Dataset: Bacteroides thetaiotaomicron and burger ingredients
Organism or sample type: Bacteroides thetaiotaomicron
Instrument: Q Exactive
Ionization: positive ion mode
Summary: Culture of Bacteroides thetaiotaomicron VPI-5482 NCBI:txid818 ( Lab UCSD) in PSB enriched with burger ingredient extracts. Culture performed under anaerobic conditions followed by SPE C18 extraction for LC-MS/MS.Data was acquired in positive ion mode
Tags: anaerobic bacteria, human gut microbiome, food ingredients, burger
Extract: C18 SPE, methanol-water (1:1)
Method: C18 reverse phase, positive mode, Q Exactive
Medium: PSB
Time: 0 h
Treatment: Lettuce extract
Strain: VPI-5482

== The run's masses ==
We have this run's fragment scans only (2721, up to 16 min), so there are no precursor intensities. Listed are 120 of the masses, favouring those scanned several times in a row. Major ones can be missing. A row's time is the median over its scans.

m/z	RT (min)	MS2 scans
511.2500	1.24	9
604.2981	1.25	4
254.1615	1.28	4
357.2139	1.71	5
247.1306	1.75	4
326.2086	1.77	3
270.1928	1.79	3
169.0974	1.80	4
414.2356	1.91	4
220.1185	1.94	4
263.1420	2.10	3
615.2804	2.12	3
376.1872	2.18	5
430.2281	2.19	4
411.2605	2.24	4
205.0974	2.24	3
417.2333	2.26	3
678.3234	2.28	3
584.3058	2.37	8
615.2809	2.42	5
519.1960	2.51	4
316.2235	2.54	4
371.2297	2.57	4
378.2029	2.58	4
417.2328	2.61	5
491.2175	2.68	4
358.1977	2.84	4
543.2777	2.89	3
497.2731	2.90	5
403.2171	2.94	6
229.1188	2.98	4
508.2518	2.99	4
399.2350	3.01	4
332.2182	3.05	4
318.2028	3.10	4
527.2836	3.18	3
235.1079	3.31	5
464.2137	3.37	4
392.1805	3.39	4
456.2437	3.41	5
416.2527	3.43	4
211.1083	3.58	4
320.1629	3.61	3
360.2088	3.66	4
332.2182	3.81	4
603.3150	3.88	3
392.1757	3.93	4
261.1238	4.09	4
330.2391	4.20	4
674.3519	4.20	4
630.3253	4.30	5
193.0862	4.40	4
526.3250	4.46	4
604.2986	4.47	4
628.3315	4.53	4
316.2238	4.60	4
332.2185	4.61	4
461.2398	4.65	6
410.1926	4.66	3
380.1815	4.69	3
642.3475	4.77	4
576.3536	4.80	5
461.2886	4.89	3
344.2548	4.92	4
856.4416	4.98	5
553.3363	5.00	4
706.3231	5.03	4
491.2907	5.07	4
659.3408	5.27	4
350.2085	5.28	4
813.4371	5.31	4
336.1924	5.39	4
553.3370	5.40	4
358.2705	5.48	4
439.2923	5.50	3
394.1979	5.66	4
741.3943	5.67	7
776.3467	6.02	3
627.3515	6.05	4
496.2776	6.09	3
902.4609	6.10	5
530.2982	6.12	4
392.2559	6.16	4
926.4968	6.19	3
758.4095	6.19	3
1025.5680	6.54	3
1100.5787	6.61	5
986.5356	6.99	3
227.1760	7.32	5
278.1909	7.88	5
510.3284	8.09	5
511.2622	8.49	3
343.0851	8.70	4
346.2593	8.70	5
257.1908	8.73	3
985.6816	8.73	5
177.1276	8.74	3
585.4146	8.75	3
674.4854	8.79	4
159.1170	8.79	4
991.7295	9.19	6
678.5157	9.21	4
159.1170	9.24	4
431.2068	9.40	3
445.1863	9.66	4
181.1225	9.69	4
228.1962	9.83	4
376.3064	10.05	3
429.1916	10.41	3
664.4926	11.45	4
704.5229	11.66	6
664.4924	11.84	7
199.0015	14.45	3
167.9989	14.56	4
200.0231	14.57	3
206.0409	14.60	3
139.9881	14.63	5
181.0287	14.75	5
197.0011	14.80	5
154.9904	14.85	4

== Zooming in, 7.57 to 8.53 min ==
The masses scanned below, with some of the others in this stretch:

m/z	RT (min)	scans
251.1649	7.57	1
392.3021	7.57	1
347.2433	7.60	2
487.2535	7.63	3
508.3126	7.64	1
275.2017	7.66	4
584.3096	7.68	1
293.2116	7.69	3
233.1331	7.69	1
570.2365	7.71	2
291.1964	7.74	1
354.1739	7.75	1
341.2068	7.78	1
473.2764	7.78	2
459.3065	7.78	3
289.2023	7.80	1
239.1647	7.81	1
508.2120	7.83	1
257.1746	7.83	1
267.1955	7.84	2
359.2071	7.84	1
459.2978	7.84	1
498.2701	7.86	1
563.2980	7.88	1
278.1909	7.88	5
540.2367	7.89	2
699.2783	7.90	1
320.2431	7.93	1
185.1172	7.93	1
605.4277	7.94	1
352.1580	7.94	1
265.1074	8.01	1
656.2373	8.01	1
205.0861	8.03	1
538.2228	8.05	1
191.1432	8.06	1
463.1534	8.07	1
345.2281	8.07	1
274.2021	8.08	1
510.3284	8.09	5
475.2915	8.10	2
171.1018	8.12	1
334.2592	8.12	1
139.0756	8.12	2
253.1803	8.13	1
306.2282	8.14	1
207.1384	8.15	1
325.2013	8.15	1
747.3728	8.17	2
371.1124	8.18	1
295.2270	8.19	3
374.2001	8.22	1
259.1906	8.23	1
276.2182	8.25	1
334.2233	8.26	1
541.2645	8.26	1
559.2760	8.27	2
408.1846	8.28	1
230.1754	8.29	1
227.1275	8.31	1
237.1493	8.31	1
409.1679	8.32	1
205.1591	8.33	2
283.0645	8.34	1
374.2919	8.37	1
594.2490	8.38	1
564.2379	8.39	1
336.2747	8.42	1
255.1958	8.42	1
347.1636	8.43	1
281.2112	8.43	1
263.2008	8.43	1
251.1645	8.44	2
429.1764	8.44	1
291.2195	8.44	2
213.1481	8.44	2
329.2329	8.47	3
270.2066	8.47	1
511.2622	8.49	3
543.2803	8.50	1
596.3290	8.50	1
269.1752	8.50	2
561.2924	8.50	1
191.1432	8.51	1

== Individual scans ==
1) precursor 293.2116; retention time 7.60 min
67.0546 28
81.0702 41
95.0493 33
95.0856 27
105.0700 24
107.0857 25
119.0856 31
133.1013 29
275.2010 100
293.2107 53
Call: Ion formula C18H29O3+; adduct and structure open. (p = 1.00).
Peak assignments: 293.2107 C18H29O3+ precursor; 275.2010 C18H27O2+ loss of H2O; 133.1013 C10H13+; 119.0856 C9H11+; 107.0857 C8H11+; 105.0700 C8H9+; 95.0856 C7H11+; 95.0493 C6H7O+; 81.0702 C6H9+; 67.0546 C5H7+

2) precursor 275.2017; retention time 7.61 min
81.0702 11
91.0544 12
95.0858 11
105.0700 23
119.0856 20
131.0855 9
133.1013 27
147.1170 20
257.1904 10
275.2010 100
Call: Ion formula C18H27O2+; adduct and structure open. (p = 1.00). Likely class: Fatty Acyls.
Peak assignments: 275.2010 C18H27O2+ precursor; 257.1904 C18H25O+ loss of H2O; 147.1170 C11H15+; 133.1013 C10H13+; 131.0855 C10H11+; 119.0856 C9H11+; 105.0700 C8H9+; 95.0858 C7H11+; 91.0544 C7H7+; 81.0702 C6H9+

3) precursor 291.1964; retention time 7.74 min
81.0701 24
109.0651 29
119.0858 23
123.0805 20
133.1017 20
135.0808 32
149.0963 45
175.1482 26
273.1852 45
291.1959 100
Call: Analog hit: FA 18:2;O3 | [M+H-2H2O]+ | delta -2.0157 | -H2. Ion formula C18H27O3+. Treat the relationship as a lead only.
Peak assignments: 291.1959 C18H27O3+ precursor; 273.1852 C18H25O2+ loss of H2O; 149.0963 C10H13O+; 135.0808 C9H11O+; 133.1017 C10H13+; 123.0805 C8H11O+; 119.0858 C9H11+; 109.0651 C7H9O+; 81.0701 C6H9+

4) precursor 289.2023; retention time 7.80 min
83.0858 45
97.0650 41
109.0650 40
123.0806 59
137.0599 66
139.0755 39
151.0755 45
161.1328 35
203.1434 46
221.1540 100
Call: C15H29O5+ fits the precursor's mass; [M+CH3OH+H]+ of C14H24O4. Structure not assigned.
Peak assignments: 221.1540 C14H21O2+; 203.1434 C14H19O+; 161.1328 C12H17+; 151.0755 C9H11O2+; 139.0755 C8H11O2+; 137.0599 C8H9O2+; 123.0806 C8H11O+; 109.0650 C7H9O+; 97.0650 C6H9O+; 83.0858 C6H11+

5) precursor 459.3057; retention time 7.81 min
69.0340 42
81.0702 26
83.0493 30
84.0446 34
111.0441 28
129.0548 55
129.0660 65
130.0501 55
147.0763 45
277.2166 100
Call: Ion C23H43N2O7+, likely [M+H]+ of C23H42N2O7; structure open. (p = 0.87). Likely class: Carboxylic acids and derivatives.
Peak assignments: 277.2166 C18H29O2+; 147.0763 C5H11N2O3+; 130.0501 C5H8NO3+; 129.0660 C5H9N2O2+; 129.0548 C6H9O3+; 111.0441 C6H7O2+; 84.0446 C4H6NO+; 83.0493 C5H7O+; 81.0702 C6H9+; 69.0340 C4H5O+

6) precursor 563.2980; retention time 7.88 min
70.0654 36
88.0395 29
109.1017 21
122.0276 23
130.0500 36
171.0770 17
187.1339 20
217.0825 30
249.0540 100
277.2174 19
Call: Small ions: 171.0770 C7H11N2O3+, 130.0500 C5H8NO3+, 109.1017 C8H13+, 88.0395 C3H6NO2+, 70.0654 C4H8N+.

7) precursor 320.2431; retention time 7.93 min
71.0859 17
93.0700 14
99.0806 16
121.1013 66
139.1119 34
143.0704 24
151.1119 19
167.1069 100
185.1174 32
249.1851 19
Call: Tentatively the lipid FA 16:1;O3 (C16H30O5, [M+NH4]+). (p = 0.69).
Peak assignments: 249.1851 C16H25O2+; 167.1069 C10H15O2+; 151.1119 C10H15O+; 143.0704 C7H11O3+; 139.1119 C9H15O+; 121.1013 C9H13+; 99.0806 C6H11O+; 93.0700 C7H9+; 71.0859 C5H11+

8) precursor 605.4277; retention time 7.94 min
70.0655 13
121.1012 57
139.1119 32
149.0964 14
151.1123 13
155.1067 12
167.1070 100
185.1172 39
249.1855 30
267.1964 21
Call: Elutes with scan 7, and the two masses fit one molecule, C16H30O5, as [M+NH4]+ there and [2M+H]+ here. Without that clue: Small ions: 155.1067 C9H15O2+, 151.1123 C10H15O+, 149.0964 C10H13O+, 139.1119 C9H15O+, 121.1012 C9H13+, 70.0655 C4H8N+. Candidate ion formulas, none certain: C33H57N4O6+ 0.36.

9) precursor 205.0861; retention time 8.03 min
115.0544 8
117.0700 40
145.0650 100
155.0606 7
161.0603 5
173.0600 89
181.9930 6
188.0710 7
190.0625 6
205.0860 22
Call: Ion formula C12H13O3+; adduct and structure open. (p = 1.00). Likely class: Naphthalenes.
Peak assignments: 205.0860 C12H13O3+ precursor; 173.0600 C11H9O2+ loss of CH4O; 161.0603 C10H9O2+ loss of C2H4O; 145.0650 C10H9O+ loss of C2H4O2; 117.0700 C9H9+ loss of C3H4O3; 115.0544 C9H7+ loss of C3H6O3

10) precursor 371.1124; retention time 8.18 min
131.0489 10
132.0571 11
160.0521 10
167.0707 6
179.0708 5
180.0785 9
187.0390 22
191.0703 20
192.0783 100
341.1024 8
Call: Ion C20H19O7+, likely [M+H]+ of C20H18O7; structure open. (p = 0.92).
Peak assignments: 341.1024 C19H17O6+ loss of CH2O; 192.0783 C11H12O3+•; 191.0703 C11H11O3+; 187.0390 C11H7O3+; 179.0708 C10H11O3+; 167.0707 C9H11O3+; 132.0571 C9H8O+•; 131.0489 C9H7O+
Possible structures for C20H18O7 [M+H]+ (probability): COc1cc(C2Oc3c(ccc4c3C=CC4=O)OC2CO)cc(OC)c1O (in silico) (0.07); COc1cc(C2Oc3ccc4c(c3OC2CO)C(=O)C=C4)cc(OC)c1O (in silico) (0.03); none of these (0.90)

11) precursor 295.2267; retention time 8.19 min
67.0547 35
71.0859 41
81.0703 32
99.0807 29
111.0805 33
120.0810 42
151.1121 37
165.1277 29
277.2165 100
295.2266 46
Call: Mass differences fit H2O to 277.2165. Small ions: 165.1277 C11H17O+, 151.1121 C10H15O+, 111.0805 C7H11O+, 99.0807 C6H11O+, 81.0703 C6H9+, 71.0859 C5H11+, 67.0547 C5H7+.

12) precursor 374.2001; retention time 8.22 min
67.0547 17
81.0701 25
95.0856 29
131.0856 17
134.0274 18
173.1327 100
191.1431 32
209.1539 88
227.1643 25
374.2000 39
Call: Candidate ion formulas, none certain: C18H32NO5S+ 0.89. Top candidate: [M+H]+ of C18H31NO5S. Under C18H32NO5S+: fragment formulas: 227.1643 C13H23O3+, 209.1539 C13H21O2+, 191.1431 C13H19O+, 173.1327 C13H17+, 134.0274 C4H8NO2S+, 131.0856 C10H11+, 95.0856 C7H11+, 81.0701 C6H9+, 67.0547 C5H7+.

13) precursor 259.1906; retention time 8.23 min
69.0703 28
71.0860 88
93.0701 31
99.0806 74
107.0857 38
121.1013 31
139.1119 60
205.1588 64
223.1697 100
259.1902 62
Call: Tentatively the lipid FA 14:1;O2 (C14H26O4, [M+H]+). (p = 0.56).
Peak assignments: 259.1902 C14H27O4+ precursor; 223.1697 C14H23O2+ loss of 2 H2O; 205.1588 C14H21O+ loss of 3 H2O; 139.1119 C9H15O+; 121.1013 C9H13+; 107.0857 C8H11+; 99.0806 C6H11O+; 93.0701 C7H9+; 71.0860 C5H11+; 69.0703 C5H9+

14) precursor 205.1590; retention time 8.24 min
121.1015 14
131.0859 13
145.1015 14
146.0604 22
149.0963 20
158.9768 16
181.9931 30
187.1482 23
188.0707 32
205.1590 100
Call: Ion formula C14H21O+; adduct and structure open. (p = 1.00).
Peak assignments: 205.1590 C14H21O+ precursor; 187.1482 C14H19+ loss of H2O; 149.0963 C10H13O+ loss of C4H8; 145.1015 C11H13+ loss of C3H8O; 131.0859 C10H11+ loss of C4H10O; 121.1015 C9H13+ loss of C5H8O

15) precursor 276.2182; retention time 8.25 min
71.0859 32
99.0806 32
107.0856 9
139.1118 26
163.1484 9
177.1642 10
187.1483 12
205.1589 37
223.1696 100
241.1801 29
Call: Appears at about the same time as scan 13, and the two masses fit one molecule, C14H26O4, as [M+H]+ there and [M+NH4]+ here. The ion is then C14H30NO4+.
Peak assignments: 241.1801 C14H25O3+ loss of H2O + NH3; 223.1696 C14H23O2+ loss of 2 H2O + NH3; 205.1589 C14H21O+; 187.1483 C14H19+; 177.1642 C13H21+; 163.1484 C12H19+; 139.1118 C9H15O+; 107.0856 C8H11+; 99.0806 C6H11O+; 71.0859 C5H11+

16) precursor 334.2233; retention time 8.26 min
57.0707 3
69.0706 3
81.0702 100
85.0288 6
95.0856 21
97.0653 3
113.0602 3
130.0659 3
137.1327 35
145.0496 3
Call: Ion C16H32NO6+, likely [M+NH4]+ of C16H28O6; structure open. (p = 0.97).
Peak assignments: 137.1327 C10H17+; 95.0856 C7H11+; 85.0288 C4H5O2+; 81.0702 C6H9+
Possible structures for C16H28O6 [M+NH4]+ (probability): linalool glucoside, C=CC(C)(CCC=C(C)C)OC1OC(CO)C(O)C(O)C1O (0.09); Geranyl beta-D-glucopyranoside, CC(C)=CCCC(C)=CCOC1OC(CO)C(O)C(O)C1O (0.06); none of these (0.85)

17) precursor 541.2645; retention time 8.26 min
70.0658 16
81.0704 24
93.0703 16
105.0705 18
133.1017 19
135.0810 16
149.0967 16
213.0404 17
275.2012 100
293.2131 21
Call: Small ions: 149.0967 C10H13O+, 135.0810 C9H11O+, 133.1017 C10H13+, 105.0705 C8H9+, 93.0703 C7H9+, 81.0704 C6H9+, 70.0658 C4H8N+.

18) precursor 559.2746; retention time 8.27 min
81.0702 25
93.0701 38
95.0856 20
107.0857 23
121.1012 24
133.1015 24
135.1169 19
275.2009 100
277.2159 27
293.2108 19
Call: Ion formula probably C27H43O12+. (p = 0.53).
Peak assignments: 293.2108 C18H29O3+; 277.2159 C18H29O2+; 275.2009 C18H27O2+; 135.1169 C10H15+; 133.1015 C10H13+; 121.1012 C9H13+; 107.0857 C8H11+; 95.0856 C7H11+; 93.0701 C7H9+; 81.0702 C6H9+

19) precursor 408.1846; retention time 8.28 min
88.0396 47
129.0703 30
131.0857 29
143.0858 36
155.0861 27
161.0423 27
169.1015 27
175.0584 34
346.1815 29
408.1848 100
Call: Candidate ion formulas, none certain: C21H30NO5S+ 0.83. Top candidate: [M+H]+ of C21H29NO5S. Under C21H30NO5S+: assigned ions: 175.0584 C11H11S+, 169.1015 C13H13+, 161.0423 C10H9S+, 155.0861 C12H11+, 143.0858 C11H11+, 131.0857 C10H11+, 129.0703 C10H9+, 88.0396 C3H6NO2+.

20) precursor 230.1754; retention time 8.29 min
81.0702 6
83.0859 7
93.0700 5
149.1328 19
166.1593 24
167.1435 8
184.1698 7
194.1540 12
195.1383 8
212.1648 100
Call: Ion C12H24NO3+, likely [M+H]+ of C12H23NO3; structure open. (p = 0.98). Likely class: Fatty Acyls.
Peak assignments: 212.1648 C12H22NO2+ loss of H2O; 195.1383 C12H19O2+ loss of H2O + NH3; 194.1540 C12H20NO+ loss of 2 H2O; 184.1698 C11H22NO+ loss of CH2O2; 167.1435 C11H19O+ loss of CH5NO2; 166.1593 C11H20N+ loss of CH2O2 + H2O; 149.1328 C11H17+; 93.0700 C7H9+; 83.0859 C6H11+; 81.0702 C6H9+
Possible structures for C12H23NO3 [M+H]+ (probability): 12-amino-12-oxododecanoic acid, NC(=O)CCCCCCCCCCC(=O)O (in silico) (0.21); none of these (0.79)

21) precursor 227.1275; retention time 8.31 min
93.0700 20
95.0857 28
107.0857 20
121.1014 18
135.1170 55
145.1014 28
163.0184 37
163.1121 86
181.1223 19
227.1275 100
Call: Mass differences fit CH2O2 to 181.1223, CH2O2 + H2O to 163.1121, C5H8O4 to 95.0857. Small ions: 163.1121 C11H15O+, 135.1170 C10H15+, 121.1014 C9H13+, 107.0857 C8H11+, 95.0857 C7H11+, 93.0700 C7H9+.

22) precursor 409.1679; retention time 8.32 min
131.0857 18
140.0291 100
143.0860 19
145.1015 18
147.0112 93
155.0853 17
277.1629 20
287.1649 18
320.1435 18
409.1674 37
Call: Candidate ion formulas, none certain: C21H29O6S+ 0.81. Top candidate: [M+H]+ of C21H28O6S. Under C21H29O6S+: fragments: 287.1649 C18H23O3+, 277.1629 C17H25OS+, 155.0853 C12H11+, 147.0112 C5H7O3S+, 145.1015 C11H13+, 143.0860 C11H11+, 131.0857 C10H11+.

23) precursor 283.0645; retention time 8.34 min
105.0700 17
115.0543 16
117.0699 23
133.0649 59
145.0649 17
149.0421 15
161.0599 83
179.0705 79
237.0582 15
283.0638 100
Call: Mass differences fit CH2O2 to 237.0582. Candidate ion formulas, none certain: C13H15O5S+ 0.65. Top candidate: [M+H]+ of C13H14O5S. Under C13H15O5S+: peaks explained: 237.0582 C12H13O3S+, 179.0705 C10H11O3+, 161.0599 C10H9O2+, 149.0421 C9H9S+, 145.0649 C10H9O+, 133.0649 C9H9O+, 117.0699 C9H9+, 115.0543 C9H7+, 105.0700 C8H9+.

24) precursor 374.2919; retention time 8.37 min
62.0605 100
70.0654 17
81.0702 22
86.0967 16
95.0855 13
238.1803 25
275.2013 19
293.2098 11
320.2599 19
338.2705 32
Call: Tentatively the lipid NAE 18:1;O3 (C20H39NO5, [M+H]+). A better scan would help confirm this. (p = 0.64).
Peak assignments: 338.2705 C20H36NO3+ loss of 2 H2O; 320.2599 C20H34NO2+ loss of 3 H2O; 275.2013 C18H27O2+; 95.0855 C7H11+; 86.0967 C5H12N+; 81.0702 C6H9+; 70.0654 C4H8N+; 62.0605 C2H8NO+

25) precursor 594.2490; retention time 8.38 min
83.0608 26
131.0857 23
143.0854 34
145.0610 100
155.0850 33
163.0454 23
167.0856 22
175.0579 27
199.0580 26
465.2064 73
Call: Mass differences fit C5H7NO3 to 465.2064. Small ions: 145.0610 C5H9N2O3+, 143.0854 C11H11+, 131.0857 C10H11+, 83.0608 C4H7N2+. Candidate ion formulas, none certain: C28H40N3O9S+ 0.10.

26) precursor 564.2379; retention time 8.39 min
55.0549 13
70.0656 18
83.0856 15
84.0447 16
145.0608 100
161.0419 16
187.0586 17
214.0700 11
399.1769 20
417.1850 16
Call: Small ions: 145.0608 C5H9N2O3+, 84.0447 C4H6NO+, 83.0856 C6H11+, 70.0656 C4H8N+, 55.0549 C4H7+.

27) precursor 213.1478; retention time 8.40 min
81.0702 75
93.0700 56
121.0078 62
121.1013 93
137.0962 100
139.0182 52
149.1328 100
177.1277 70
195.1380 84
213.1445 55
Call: Mass differences fit H2O to 195.1380, 2 H2O to 177.1277, CH2O2 + H2O to 149.1328. Small ions: 149.1328 C11H17+, 137.0962 C9H13O+, 121.1013 C9H13+, 93.0700 C7H9+, 81.0702 C6H9+.

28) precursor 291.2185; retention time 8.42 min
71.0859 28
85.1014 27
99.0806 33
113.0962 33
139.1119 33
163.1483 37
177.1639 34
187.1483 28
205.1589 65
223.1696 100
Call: Small ions: 113.0962 C7H13O+, 99.0806 C6H11O+, 85.1014 C6H13+, 71.0859 C5H11+.

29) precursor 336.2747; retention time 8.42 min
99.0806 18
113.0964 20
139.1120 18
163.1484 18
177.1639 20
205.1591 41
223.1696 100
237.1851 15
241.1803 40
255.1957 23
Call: Ion C17H38NO5+, likely [M+NH4]+ of C17H34O5; structure open. (p = 0.78).
Peak assignments: 255.1957 C15H27O3+; 241.1803 C14H25O3+; 237.1851 C15H25O2+; 223.1696 C14H23O2+; 205.1591 C14H21O+; 177.1639 C13H21+; 163.1484 C12H19+; 139.1120 C9H15O+; 113.0964 C7H13O+; 99.0806 C6H11O+

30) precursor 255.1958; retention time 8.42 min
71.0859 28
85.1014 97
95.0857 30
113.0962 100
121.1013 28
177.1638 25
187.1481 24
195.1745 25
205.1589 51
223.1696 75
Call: Ion formula C15H27O3+; adduct and structure open. (p = 1.00).
Peak assignments: 223.1696 C14H23O2+ loss of CH4O; 205.1589 C14H21O+; 195.1745 C13H23O+ loss of C2H4O2; 187.1481 C14H19+; 177.1638 C13H21+ loss of C2H6O3; 121.1013 C9H13+; 113.0962 C7H13O+; 95.0857 C7H11+; 85.1014 C6H13+; 71.0859 C5H11+

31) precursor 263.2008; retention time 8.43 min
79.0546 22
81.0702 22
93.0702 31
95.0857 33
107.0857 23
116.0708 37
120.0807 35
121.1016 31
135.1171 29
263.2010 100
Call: Small ions: 135.1171 C10H15+, 121.1016 C9H13+, 107.0857 C8H11+, 95.0857 C7H11+, 93.0702 C7H9+, 81.0702 C6H9+, 79.0546 C6H7+.

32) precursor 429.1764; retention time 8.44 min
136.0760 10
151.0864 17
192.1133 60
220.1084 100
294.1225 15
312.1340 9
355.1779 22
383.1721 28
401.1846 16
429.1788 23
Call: Ion formula probably C21H25N4O6+. (p = 0.59).
Peak assignments: 429.1788 C21H25N4O6+ precursor; 383.1721 C20H23N4O4+ loss of CH2O2; 355.1779 C19H23N4O3+ loss of C2H2O3; 312.1340 C17H18N3O3+; 294.1225 C14H18N2O5+•; 220.1084 C11H14N3O2+; 192.1133 C10H14N3O+; 151.0864 C8H11N2O+; 136.0760 C8H10NO+

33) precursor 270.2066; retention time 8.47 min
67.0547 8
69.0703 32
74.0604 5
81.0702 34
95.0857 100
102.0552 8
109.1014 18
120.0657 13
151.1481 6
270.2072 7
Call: Ion C15H28NO3+, likely [M+H]+ of C15H27NO3; structure open. (p = 0.91).
Peak assignments: 270.2072 C15H28NO3+ precursor; 151.1481 C11H19+; 120.0657 C4H10NO3+; 109.1014 C8H13+; 102.0552 C4H8NO2+; 95.0857 C7H11+; 81.0702 C6H9+; 74.0604 C3H8NO+; 69.0703 C5H9+; 67.0547 C5H7+

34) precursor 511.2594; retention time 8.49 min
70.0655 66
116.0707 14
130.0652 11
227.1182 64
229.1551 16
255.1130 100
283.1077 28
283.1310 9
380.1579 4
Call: Small ions: 130.0652 C9H8N+, 116.0707 C5H10NO2+, 70.0655 C4H8N+.

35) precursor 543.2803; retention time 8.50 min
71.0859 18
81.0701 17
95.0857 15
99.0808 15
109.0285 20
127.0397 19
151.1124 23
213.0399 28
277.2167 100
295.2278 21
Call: Ion formula probably C27H43O11+. (p = 0.88).
Peak assignments: 295.2278 C18H31O3+; 277.2167 C18H29O2+; 213.0399 C9H9O6+; 151.1124 C10H15O+; 127.0397 C6H7O3+; 109.0285 C6H5O2+; 99.0808 C6H11O+; 95.0857 C7H11+; 81.0701 C6H9+; 71.0859 C5H11+
Possible structures for C27H42O11 [M+H]+ (probability): CCCCCC(=O)C=CC=CCCCCCCCC(=O)OC1OC(COC(=O)CC(=O)O)C(O)C(O)C1O (in silico) (0.12); none of these (0.88)

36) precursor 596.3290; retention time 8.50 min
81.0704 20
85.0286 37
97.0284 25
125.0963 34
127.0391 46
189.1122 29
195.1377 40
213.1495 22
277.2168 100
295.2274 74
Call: Ion C27H50NO13+, likely [M+NH4]+ of C27H46O13; structure open. (p = 0.94).
Peak assignments: 295.2274 C18H31O3+; 277.2168 C18H29O2+; 213.1495 C12H21O3+; 195.1377 C12H19O2+; 189.1122 C9H17O4+; 127.0391 C6H7O3+; 125.0963 C8H13O+; 97.0284 C5H5O2+; 85.0286 C4H5O2+; 81.0704 C6H9+

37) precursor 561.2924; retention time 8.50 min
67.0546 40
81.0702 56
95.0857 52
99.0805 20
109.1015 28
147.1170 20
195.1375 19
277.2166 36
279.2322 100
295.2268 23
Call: Elutes with scan 36, and the two masses fit one molecule, C27H46O13, as [M+NH4]+ there and [M+H-H2O]+ here. So this ion is probably C27H45O12+.
Peak assignments: 295.2268 C18H31O3+; 279.2322 C18H31O2+; 277.2166 C18H29O2+; 195.1375 C12H19O2+; 147.1170 C11H15+; 109.1015 C8H13+; 99.0805 C6H11O+; 95.0857 C7H11+; 81.0702 C6H9+; 67.0546 C5H7+

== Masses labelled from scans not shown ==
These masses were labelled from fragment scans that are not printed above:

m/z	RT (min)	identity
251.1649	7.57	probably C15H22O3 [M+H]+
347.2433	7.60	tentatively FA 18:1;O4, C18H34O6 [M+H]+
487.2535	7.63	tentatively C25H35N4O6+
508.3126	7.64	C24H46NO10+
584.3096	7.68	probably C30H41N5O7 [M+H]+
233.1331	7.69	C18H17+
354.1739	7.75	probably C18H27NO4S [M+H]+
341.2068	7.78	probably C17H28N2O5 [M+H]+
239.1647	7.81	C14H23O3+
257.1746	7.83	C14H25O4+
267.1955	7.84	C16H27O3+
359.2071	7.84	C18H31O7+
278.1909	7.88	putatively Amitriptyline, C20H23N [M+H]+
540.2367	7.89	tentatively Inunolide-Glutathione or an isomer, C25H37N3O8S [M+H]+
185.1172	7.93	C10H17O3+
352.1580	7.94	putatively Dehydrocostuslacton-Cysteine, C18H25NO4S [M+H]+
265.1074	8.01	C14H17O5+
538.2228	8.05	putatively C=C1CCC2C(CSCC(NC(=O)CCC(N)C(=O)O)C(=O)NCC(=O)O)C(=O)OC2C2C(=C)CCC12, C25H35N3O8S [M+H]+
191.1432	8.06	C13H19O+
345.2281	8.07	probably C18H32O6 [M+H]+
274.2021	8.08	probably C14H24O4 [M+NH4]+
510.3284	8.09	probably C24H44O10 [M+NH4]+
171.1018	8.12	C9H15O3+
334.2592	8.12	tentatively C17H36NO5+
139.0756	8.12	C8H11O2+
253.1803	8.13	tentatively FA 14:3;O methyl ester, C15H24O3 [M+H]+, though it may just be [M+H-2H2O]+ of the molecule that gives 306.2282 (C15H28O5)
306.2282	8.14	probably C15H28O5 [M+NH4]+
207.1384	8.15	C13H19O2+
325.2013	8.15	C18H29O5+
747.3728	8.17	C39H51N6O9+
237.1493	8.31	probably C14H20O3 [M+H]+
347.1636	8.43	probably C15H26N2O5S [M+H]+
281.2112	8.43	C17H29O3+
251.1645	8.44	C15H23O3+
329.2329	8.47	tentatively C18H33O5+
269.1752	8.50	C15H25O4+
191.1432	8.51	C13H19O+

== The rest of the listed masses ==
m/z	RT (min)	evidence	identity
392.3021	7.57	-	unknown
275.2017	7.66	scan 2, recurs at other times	C18H27O2+ (perhaps background, or a peak's tail)
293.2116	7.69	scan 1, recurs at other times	C18H29O3+ (perhaps background, or a peak's tail)
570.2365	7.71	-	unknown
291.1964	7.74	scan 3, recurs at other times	C18H27O3+ (perhaps background, or a peak's tail)
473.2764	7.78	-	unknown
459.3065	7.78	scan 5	probably C23H42N2O7 [M+H]+
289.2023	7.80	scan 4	probably C14H24O4 [M+CH3OH+H]+
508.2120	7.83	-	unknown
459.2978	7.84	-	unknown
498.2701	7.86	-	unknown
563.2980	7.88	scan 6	unknown
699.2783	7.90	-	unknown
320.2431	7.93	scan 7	tentatively FA 16:1;O3, C16H30O5 [M+NH4]+
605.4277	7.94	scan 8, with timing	probably [2M+H]+ of the molecule that gives 320.2431 (tentatively FA 16:1;O3)
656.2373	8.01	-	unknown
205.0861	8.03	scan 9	C12H13O3+
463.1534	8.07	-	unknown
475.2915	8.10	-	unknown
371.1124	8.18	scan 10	probably C20H18O7 [M+H]+
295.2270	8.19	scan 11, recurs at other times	unknown (perhaps background, or a peak's tail)
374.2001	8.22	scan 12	unknown
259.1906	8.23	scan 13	tentatively FA 14:1;O2, C14H26O4 [M+H]+
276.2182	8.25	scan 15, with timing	probably [M+NH4]+ of the molecule that gives 259.1906 (tentatively FA 14:1;O2)
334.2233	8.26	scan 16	probably C16H28O6 [M+NH4]+
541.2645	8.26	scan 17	unknown
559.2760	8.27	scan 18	tentatively C27H43O12+
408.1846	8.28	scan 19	unknown
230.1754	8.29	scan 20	probably C12H23NO3 [M+H]+
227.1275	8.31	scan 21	unknown
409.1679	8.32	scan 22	unknown
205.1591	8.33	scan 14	C14H21O+
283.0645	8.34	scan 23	unknown
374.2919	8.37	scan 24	tentatively NAE 18:1;O3, C20H39NO5 [M+H]+
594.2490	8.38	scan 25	unknown
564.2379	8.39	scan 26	unknown
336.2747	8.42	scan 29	probably C17H34O5 [M+NH4]+
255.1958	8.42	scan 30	C15H27O3+
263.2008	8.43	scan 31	unknown
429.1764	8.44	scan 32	tentatively C21H25N4O6+
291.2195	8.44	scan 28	unknown
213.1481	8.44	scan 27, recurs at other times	unknown (perhaps background, or a peak's tail)
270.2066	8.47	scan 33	probably C15H27NO3 [M+H]+
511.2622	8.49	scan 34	unknown
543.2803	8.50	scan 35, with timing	probably [M+H-2H2O]+ of the molecule that gives 596.3290 (C27H46O13)
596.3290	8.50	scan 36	probably C27H46O13 [M+NH4]+
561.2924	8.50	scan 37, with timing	probably [M+H-H2O]+ of the molecule that gives 596.3290 (C27H46O13)

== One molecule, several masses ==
- At 7.93 min, 2 masses probably come from one molecule, tentatively FA 16:1;O3 (C16H30O5): 320.2431 [M+NH4]+ and 605.4277 [2M+H]+.
- At 8.23 min, 2 masses probably come from one molecule, tentatively FA 14:1;O2 (C14H26O4): 259.1906 [M+H]+ and 276.2182 [M+NH4]+.
- At 8.50 min, 3 masses probably come from one molecule, C27H46O13: 596.3290 [M+NH4]+, 561.2924 [M+H-H2O]+ and 543.2803 [M+H-2H2O]+.